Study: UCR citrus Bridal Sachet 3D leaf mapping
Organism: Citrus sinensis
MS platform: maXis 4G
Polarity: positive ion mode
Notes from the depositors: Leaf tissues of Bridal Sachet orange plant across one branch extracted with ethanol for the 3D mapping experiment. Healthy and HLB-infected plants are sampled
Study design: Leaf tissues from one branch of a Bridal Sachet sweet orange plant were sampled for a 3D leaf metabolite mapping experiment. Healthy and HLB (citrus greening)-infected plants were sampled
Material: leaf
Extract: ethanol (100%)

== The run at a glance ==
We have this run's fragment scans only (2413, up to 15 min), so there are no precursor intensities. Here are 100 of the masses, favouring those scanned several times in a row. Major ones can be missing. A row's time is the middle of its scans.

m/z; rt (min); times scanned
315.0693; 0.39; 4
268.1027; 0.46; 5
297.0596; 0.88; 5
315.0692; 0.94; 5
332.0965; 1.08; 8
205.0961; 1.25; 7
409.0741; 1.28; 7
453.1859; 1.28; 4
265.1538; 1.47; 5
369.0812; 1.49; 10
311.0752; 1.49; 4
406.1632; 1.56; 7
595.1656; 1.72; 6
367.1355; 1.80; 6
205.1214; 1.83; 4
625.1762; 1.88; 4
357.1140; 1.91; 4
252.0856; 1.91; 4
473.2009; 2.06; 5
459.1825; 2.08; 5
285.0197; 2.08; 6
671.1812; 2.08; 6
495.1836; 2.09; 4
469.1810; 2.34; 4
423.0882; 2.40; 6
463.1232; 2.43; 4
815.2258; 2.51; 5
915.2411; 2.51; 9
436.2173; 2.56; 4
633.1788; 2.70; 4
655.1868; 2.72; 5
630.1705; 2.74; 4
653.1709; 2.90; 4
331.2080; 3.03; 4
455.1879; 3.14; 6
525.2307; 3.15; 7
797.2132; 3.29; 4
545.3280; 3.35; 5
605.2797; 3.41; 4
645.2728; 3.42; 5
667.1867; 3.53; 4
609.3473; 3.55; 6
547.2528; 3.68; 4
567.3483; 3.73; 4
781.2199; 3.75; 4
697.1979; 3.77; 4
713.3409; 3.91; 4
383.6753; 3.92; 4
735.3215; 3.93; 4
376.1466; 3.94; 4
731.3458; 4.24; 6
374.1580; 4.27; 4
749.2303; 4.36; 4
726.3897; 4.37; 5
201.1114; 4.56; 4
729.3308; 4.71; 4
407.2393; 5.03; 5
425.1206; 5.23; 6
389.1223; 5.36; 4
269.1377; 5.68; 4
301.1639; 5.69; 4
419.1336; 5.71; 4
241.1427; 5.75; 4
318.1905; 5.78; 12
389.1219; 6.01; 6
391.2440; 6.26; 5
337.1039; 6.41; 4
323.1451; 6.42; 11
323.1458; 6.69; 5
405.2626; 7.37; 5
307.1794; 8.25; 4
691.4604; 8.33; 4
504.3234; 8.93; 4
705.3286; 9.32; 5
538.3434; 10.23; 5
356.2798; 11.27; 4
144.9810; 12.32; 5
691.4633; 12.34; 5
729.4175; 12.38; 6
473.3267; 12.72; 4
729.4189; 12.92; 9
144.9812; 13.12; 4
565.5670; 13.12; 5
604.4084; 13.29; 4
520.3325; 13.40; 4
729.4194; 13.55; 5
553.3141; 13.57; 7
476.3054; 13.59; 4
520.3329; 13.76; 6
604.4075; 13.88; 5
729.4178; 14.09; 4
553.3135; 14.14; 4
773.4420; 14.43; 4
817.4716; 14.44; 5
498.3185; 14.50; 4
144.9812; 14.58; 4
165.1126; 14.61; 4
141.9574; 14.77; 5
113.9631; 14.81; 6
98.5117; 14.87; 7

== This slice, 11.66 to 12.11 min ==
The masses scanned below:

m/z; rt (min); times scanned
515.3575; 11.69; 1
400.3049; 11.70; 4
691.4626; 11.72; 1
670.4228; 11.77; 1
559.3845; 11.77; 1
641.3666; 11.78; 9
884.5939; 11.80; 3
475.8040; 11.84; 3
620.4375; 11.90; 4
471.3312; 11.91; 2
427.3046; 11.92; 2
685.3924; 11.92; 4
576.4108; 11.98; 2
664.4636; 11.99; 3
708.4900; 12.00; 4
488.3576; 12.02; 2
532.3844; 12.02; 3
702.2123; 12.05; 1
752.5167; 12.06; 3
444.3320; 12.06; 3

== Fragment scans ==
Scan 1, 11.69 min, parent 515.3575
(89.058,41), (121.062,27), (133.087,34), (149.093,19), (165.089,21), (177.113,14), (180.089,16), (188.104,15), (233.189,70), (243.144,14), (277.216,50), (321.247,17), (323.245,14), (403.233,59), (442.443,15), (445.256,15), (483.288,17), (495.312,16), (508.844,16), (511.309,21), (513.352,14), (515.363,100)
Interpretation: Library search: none. No confident formula. Fragments with one fitting formula: 89.058 C4H9O2+.

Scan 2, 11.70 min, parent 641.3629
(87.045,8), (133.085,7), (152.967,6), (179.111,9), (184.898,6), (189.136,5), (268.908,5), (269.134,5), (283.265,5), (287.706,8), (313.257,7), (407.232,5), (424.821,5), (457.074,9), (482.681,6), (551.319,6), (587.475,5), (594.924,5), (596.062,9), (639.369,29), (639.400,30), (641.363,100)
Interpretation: Ion formula C32H58KO10+; adduct and structure open. This ion alone may not settle the call.

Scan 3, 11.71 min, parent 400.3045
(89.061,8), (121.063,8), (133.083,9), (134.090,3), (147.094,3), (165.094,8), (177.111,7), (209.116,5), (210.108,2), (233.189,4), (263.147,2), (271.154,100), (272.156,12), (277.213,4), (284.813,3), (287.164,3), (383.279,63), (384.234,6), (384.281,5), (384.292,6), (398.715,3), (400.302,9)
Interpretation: [M+NH4]+ of C22H38O5; best candidate, uncertain: Triton X-45(n=4), CC(C)(C)CC(C)(C)c1ccc(OCCOCCOCCOCCO)cc1. Likely class: Benzene and substituted derivatives. A better scan would help confirm this.
Chance of each structure for C22H38O5 [M+NH4]+: Triton X-45(n=4), CC(C)(C)CC(C)(C)c1ccc(OCCOCCOCCOCCO)cc1 52% | something else 48%
Peaks: 400.302 precursor | 383.279 C22H39O5+ (loss of NH3) | 271.154 C14H23O5+ | 209.116 C12H17O3+

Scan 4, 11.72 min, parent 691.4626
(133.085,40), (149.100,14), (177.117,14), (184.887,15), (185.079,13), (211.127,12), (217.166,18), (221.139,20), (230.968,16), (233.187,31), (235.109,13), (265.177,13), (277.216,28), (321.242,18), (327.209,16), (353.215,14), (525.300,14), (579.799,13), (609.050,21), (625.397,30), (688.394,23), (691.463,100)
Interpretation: Tentative composition C36H67O12+.

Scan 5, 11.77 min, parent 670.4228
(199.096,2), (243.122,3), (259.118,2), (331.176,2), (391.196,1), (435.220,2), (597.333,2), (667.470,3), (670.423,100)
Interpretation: Ion formula C28H64NO16+; adduct and structure open. This ion alone may not settle the call.

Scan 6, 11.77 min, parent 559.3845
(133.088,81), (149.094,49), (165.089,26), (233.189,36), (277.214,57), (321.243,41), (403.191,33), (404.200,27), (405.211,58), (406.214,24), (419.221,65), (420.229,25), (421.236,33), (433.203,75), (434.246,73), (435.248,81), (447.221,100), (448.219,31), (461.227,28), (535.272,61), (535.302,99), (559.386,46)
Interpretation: Tentative composition C30H55O9+. A better scan would help confirm this. Some main peaks are unassigned, so the spectrum may be mixed.

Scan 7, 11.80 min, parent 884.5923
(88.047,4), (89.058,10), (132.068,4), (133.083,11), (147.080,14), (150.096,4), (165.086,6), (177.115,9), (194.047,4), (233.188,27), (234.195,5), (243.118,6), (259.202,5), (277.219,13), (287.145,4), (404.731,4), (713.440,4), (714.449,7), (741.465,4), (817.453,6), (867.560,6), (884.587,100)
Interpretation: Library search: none. No confident formula. Losses from the precursor: NH3 to 867.560. Fragments with one fitting formula: 89.058 C4H9O2+.

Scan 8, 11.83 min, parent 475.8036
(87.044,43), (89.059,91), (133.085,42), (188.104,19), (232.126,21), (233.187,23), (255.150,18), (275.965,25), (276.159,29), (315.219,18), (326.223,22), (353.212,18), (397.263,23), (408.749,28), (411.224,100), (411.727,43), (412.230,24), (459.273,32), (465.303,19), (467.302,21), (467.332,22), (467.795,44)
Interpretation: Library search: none. No confident formula. Fragments with one fitting formula: 89.059 C4H9O2+, 87.044 C4H7O2+.

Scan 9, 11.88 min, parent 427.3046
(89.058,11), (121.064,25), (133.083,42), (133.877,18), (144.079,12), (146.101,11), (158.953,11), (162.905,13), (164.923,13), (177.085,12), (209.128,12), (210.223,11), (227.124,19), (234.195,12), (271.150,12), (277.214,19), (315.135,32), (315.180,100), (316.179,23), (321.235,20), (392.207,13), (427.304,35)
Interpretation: Ion formula C24H43O6+; adduct and structure open. A better scan would help confirm this. Some main peaks are unassigned, so the spectrum may be mixed.

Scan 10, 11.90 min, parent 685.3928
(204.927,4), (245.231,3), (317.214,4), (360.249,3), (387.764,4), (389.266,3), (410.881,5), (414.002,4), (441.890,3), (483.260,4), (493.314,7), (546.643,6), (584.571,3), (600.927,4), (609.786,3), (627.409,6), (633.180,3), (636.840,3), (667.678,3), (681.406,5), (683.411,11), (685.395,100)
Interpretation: Tentative composition C37H58NaO10+. A better scan would help confirm this.

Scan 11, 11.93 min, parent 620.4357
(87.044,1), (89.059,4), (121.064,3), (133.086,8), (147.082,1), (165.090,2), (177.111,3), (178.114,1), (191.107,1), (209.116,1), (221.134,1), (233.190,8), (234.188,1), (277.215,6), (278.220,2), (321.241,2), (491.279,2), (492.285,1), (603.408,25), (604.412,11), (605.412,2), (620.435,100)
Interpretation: [M+NH4]+ of C32H58O10; best candidate, uncertain: Igepal CA, CC(C)(C)CC(C)(C)c1ccc(OCCOCCOCCOCCOCCOCCOCCOCCOCCO)cc1.
Chance of each structure for C32H58O10 [M+NH4]+: Igepal CA, CC(C)(C)CC(C)(C)c1ccc(OCCOCCOCCOCCOCCOCCOCCOCCOCCO)cc1 59% | CCCCCCCCc1ccc(OCCOCCOCCOCCOCCOCCOCCOCCOCCO)cc1 13% | something else 28%
Peaks: 620.435 precursor | 603.408 C32H59O10+ (loss of NH3) | 491.279 C24H43O10+ | 321.241 C20H33O3+ | 277.215 C18H29O2+ | 233.190 C16H25O+ | 177.111 C8H17O4+ | 165.090 C10H13O2+ | 133.086 C6H13O3+ | 121.064 C8H9O+ | 89.059 C4H9O2+ | 87.044 C4H7O2+

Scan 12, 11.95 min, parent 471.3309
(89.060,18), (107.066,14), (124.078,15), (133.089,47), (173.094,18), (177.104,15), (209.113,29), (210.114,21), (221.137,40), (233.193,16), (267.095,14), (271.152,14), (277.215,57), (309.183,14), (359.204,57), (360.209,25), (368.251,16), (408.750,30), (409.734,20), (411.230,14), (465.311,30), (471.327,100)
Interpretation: Tentative composition C26H47O7+. Some main peaks are unassigned, so the spectrum may be mixed.

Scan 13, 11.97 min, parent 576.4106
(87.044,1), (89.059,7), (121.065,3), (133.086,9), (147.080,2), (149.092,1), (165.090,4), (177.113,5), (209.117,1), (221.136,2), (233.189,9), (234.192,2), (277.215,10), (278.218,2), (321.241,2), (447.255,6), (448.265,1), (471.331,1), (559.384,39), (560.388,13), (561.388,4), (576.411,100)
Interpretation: [M+NH4]+ of C30H54O9, probably Anapoe-X-114, CC(C)(C)CC(C)(C)c1ccc(OCCOCCOCCOCCOCCOCCOCCOCCO)cc1.
Chance of each structure for C30H54O9 [M+NH4]+: Anapoe-X-114, CC(C)(C)CC(C)(C)c1ccc(OCCOCCOCCOCCOCCOCCOCCOCCO)cc1 75% | CCCCCCCCc1ccc(OCCOCCOCCOCCOCCOCCOCCOCCO)cc1 4% | something else 21%
Peaks: 576.411 precursor | 559.384 C30H55O9+ (loss of NH3) | 447.255 C22H39O9+ from *c1ccc(OCCOCCOCCOCCOCCOCCOCCOCCO)cc1 | 277.215 C18H29O2+ from *CCOCCOc1ccc(C(C)(C)CC(C)(C)C)cc1 | 233.189 C16H25O+ from *CCOc1ccc(C(C)(C)CC(C)(C)C)cc1 | 221.136 C10H21O5+ from *CCOCCOCCOCCOCCO | 177.113 C8H17O4+ from *CCOCCOCCOCCO | 165.090 C10H13O2+ | 147.080 C10H11O+ | 133.086 C6H13O3+ from *CCOCCOCCO | 121.065 C8H9O+ | 89.059 C4H9O2+ from *CCOCCO

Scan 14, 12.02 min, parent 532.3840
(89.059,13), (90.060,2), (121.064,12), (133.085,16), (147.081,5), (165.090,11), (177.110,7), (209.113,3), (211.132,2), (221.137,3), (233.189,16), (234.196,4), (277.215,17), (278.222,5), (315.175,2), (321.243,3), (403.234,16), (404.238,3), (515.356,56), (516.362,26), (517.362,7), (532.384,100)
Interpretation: [M+NH4]+ of C28H50O8, probably CC(C)(C)CC(C)(C)c1ccc(OCCOCCOCCOCCOCCOCCOCCO)cc1.
Chance of each structure for C28H50O8 [M+NH4]+: CC(C)(C)CC(C)(C)c1ccc(OCCOCCOCCOCCOCCOCCOCCO)cc1 76% | CCCCCC(C)(C)c1ccc(OCCOCCOCCOCCOCCOCCOCCO)cc1 4% | something else 20%
Peaks: 532.384 precursor | 515.356 C28H51O8+ (loss of NH3) | 403.234 C20H35O8+ from *c1ccc(OCCOCCOCCOCCOCCOCCOCCO)cc1 | 277.215 C18H29O2+ from *CCOCCOc1ccc(C(C)(C)CC(C)(C)C)cc1 | 233.189 C16H25O+ from *CCOc1ccc(C(C)(C)CC(C)(C)C)cc1 | 165.090 C10H13O2+ | 147.081 C10H11O+ | 121.064 C8H9O+

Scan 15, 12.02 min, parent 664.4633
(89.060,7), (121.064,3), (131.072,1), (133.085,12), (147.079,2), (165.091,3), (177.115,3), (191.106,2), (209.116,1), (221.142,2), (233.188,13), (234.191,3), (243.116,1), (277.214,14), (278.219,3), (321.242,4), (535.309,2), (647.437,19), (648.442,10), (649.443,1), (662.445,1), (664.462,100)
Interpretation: [M+NH4]+ of C34H62O11; best candidate, uncertain: Oxtoxynol-10, CC(C)(C)CC(C)(C)c1ccc(OCCOCCOCCOCCOCCOCCOCCOCCOCCOCCO)cc1.
Chance of each structure for C34H62O11 [M+NH4]+: Oxtoxynol-10, CC(C)(C)CC(C)(C)c1ccc(OCCOCCOCCOCCOCCOCCOCCOCCOCCOCCO)cc1 59% | CCCCCCCCc1ccc(OCCOCCOCCOCCOCCOCCOCCOCCOCCOCCO)cc1 10% | CCCCCC(C)(C)c1ccc(OCCOCCOCCOCCOCCOCCOCCOCCOCCOCCO)cc1 4% | something else 27%
Peaks: 664.462 precursor | 647.437 C34H63O11+ (loss of NH3) | 535.309 C26H47O11+ | 321.242 C20H33O3+ | 277.214 C18H29O2+ | 243.116 C19H15+ | 233.188 C16H25O+ | 209.116 C12H17O3+ | 191.106 C12H15O2+ | 165.091 C10H13O2+ | 147.079 C10H11O+ | 133.085 C6H13O3+ | 121.064 C8H9O+ | 89.060 C4H9O2+

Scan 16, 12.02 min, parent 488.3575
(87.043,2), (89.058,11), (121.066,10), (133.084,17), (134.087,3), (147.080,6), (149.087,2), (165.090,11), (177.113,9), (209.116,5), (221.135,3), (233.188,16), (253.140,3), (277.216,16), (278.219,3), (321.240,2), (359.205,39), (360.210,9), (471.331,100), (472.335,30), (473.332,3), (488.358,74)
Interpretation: [M+NH4]+ of C26H46O7, probably CC(C)(C)CC(C)(C)c1ccc(OCCOCCOCCOCCOCCOCCO)cc1. Likely class: Benzene and substituted derivatives.
Chance of each structure for C26H46O7 [M+NH4]+: CC(C)(C)CC(C)(C)c1ccc(OCCOCCOCCOCCOCCOCCO)cc1 76% | something else 24%
Peaks: 488.358 precursor | 471.331 C26H47O7+ (loss of NH3) | 359.205 C18H31O7+ from *c1ccc(OCCOCCOCCOCCOCCOCCO)cc1 | 233.188 C16H25O+ from *CCOc1ccc(C(C)(C)CC(C)(C)C)cc1 | 209.116 C12H17O3+ | 165.090 C10H13O2+ | 147.080 C10H11O+ | 121.066 C8H9O+

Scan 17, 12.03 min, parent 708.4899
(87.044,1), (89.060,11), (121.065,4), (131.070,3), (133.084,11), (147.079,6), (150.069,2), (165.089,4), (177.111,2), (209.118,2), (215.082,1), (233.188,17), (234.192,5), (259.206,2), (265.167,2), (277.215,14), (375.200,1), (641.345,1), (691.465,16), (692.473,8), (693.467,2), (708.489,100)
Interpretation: [M+NH4]+ of C36H66O12; best candidate, uncertain: Octoxynol-11, CC(C)(C)CC(C)(C)c1ccc(OCCOCCOCCOCCOCCOCCOCCOCCOCCOCCOCCO)cc1.
Chance of each structure for C36H66O12 [M+NH4]+: Octoxynol-11, CC(C)(C)CC(C)(C)c1ccc(OCCOCCOCCOCCOCCOCCOCCOCCOCCOCCOCCO)cc1 50% | CCCCCCCCc1ccc(OCCOCCOCCOCCOCCOCCOCCOCCOCCOCCOCCO)cc1 11% | something else 39%
Peaks: 708.489 precursor | 691.465 C36H67O12+ (loss of NH3) | 375.200 C18H31O8+ | 277.215 C18H29O2+ | 259.206 C18H27O+ | 233.188 C16H25O+ | 209.118 C12H17O3+ | 177.111 C8H17O4+ | 147.079 C10H11O+ | 133.084 C6H13O3+ | 131.070 C6H11O3+ | 121.065 C8H9O+ | 89.060 C4H9O2+ | 87.044 C4H7O2+

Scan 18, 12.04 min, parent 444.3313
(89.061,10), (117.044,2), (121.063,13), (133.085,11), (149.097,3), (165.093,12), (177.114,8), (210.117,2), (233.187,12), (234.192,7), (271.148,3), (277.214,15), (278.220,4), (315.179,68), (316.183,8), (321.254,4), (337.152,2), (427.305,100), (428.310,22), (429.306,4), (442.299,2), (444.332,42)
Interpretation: [M+NH4]+ of C24H42O6, probably CC(C)(C)CC(C)(C)c1ccc(OCCOCCOCCOCCOCCO)cc1.
Chance of each structure for C24H42O6 [M+NH4]+: CC(C)(C)CC(C)(C)c1ccc(OCCOCCOCCOCCOCCO)cc1 74% | CCCCCC(C)(C)c1ccc(OCCOCCOCCOCCOCCO)cc1 5% | something else 21%
Peaks: 444.332 precursor | 427.305 C24H43O6+ (loss of NH3) | 315.179 C16H27O6+ from *c1ccc(OCCOCCOCCOCCOCCO)cc1 | 233.187 C16H25O+ from *CCOc1ccc(C(C)(C)CC(C)(C)C)cc1 | 121.063 C8H9O+

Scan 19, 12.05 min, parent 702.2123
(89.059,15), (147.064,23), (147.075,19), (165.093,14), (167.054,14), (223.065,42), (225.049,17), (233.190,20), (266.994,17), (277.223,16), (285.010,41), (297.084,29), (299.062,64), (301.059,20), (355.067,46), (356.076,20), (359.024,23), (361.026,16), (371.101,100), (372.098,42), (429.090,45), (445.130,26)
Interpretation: Likely siloxane background ion. A better scan would help confirm this.

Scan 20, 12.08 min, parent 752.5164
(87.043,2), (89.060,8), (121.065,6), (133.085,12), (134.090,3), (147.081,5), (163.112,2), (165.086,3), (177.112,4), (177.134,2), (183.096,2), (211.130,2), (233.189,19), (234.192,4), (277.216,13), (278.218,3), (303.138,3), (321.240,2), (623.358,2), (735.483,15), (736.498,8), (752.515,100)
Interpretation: Ion C38H74NO13+, likely [M+NH4]+ of C38H70O13; structure open.
Chance of each structure for C38H70O13 [M+NH4]+: CC(C)(C)CC(C)(C)c1ccc(OCCOCCOCCOCCOCCOCCOCCOCCOCCOCCOCCOCCO)cc1 51% | CCCCCCCCc1ccc(OCCOCCOCCOCCOCCOCCOCCOCCOCCOCCOCCOCCO)cc1 15% | something else 34%
Peaks: 752.515 precursor | 735.483 C38H71O13+ (loss of NH3) | 623.358 C30H55O13+ | 321.240 C20H33O3+ | 303.138 C21H19O2+ | 277.216 C18H29O2+ | 233.189 C16H25O+ | 177.112 C8H17O4+ | 163.112 C11H15O+ | 147.081 C10H11O+ | 133.085 C6H13O3+ | 121.065 C8H9O+ | 89.060 C4H9O2+ | 87.043 C4H7O2+

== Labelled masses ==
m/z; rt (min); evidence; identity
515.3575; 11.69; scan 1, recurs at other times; unlabelled (perhaps background, or a peak's tail)
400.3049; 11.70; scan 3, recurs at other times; tentatively Triton X-45(n=4), C22H38O5 [M+NH4]+, usually a lab contaminant (perhaps background, or a peak's tail)
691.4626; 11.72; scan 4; tentatively C36H67O12+
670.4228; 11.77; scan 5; probably C28H64NO16+
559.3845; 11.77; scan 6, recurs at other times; tentatively C30H55O9+ (the spectrum may be mixed) (perhaps background, or a peak's tail)
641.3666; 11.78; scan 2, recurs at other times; probably C32H58KO10+ (perhaps background, or a peak's tail)
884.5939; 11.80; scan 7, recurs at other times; unlabelled (perhaps background, or a peak's tail)
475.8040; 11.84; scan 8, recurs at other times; unlabelled (perhaps background, or a peak's tail)
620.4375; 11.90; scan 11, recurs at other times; tentatively Igepal CA, C32H58O10 [M+NH4]+, usually a lab contaminant (perhaps background, or a peak's tail)
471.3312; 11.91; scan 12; tentatively C26H47O7+ (the spectrum may be mixed)
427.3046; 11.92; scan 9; probably C24H43O6+ (the spectrum may be mixed)
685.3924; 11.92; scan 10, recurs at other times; tentatively C37H58NaO10+ (perhaps background, or a peak's tail)
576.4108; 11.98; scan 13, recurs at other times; likely Anapoe-X-114, C30H54O9 [M+NH4]+, usually a lab contaminant (perhaps background, or a peak's tail)
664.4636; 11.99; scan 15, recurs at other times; tentatively Oxtoxynol-10, C34H62O11 [M+NH4]+, usually a lab contaminant (perhaps background, or a peak's tail)
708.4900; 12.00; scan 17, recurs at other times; tentatively Octoxynol-11, C36H66O12 [M+NH4]+, usually a lab contaminant (perhaps background, or a peak's tail)
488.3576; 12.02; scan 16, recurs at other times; likely CC(C)(C)CC(C)(C)c1ccc(OCCOCCOCCOCCOCCOCCO)cc1, C26H46O7 [M+NH4]+, usually a lab contaminant (perhaps background, or a peak's tail)
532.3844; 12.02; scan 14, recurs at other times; likely CC(C)(C)CC(C)(C)c1ccc(OCCOCCOCCOCCOCCOCCOCCO)cc1, C28H50O8 [M+NH4]+, usually a lab contaminant (perhaps background, or a peak's tail)
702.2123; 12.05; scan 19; probably a siloxane background ion
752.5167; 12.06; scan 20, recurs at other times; probably C38H70O13 [M+NH4]+ (perhaps background, or a peak's tail)
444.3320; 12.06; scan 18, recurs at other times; likely CC(C)(C)CC(C)(C)c1ccc(OCCOCCOCCOCCOCCO)cc1, C24H42O6 [M+NH4]+, usually a lab contaminant (perhaps background, or a peak's tail)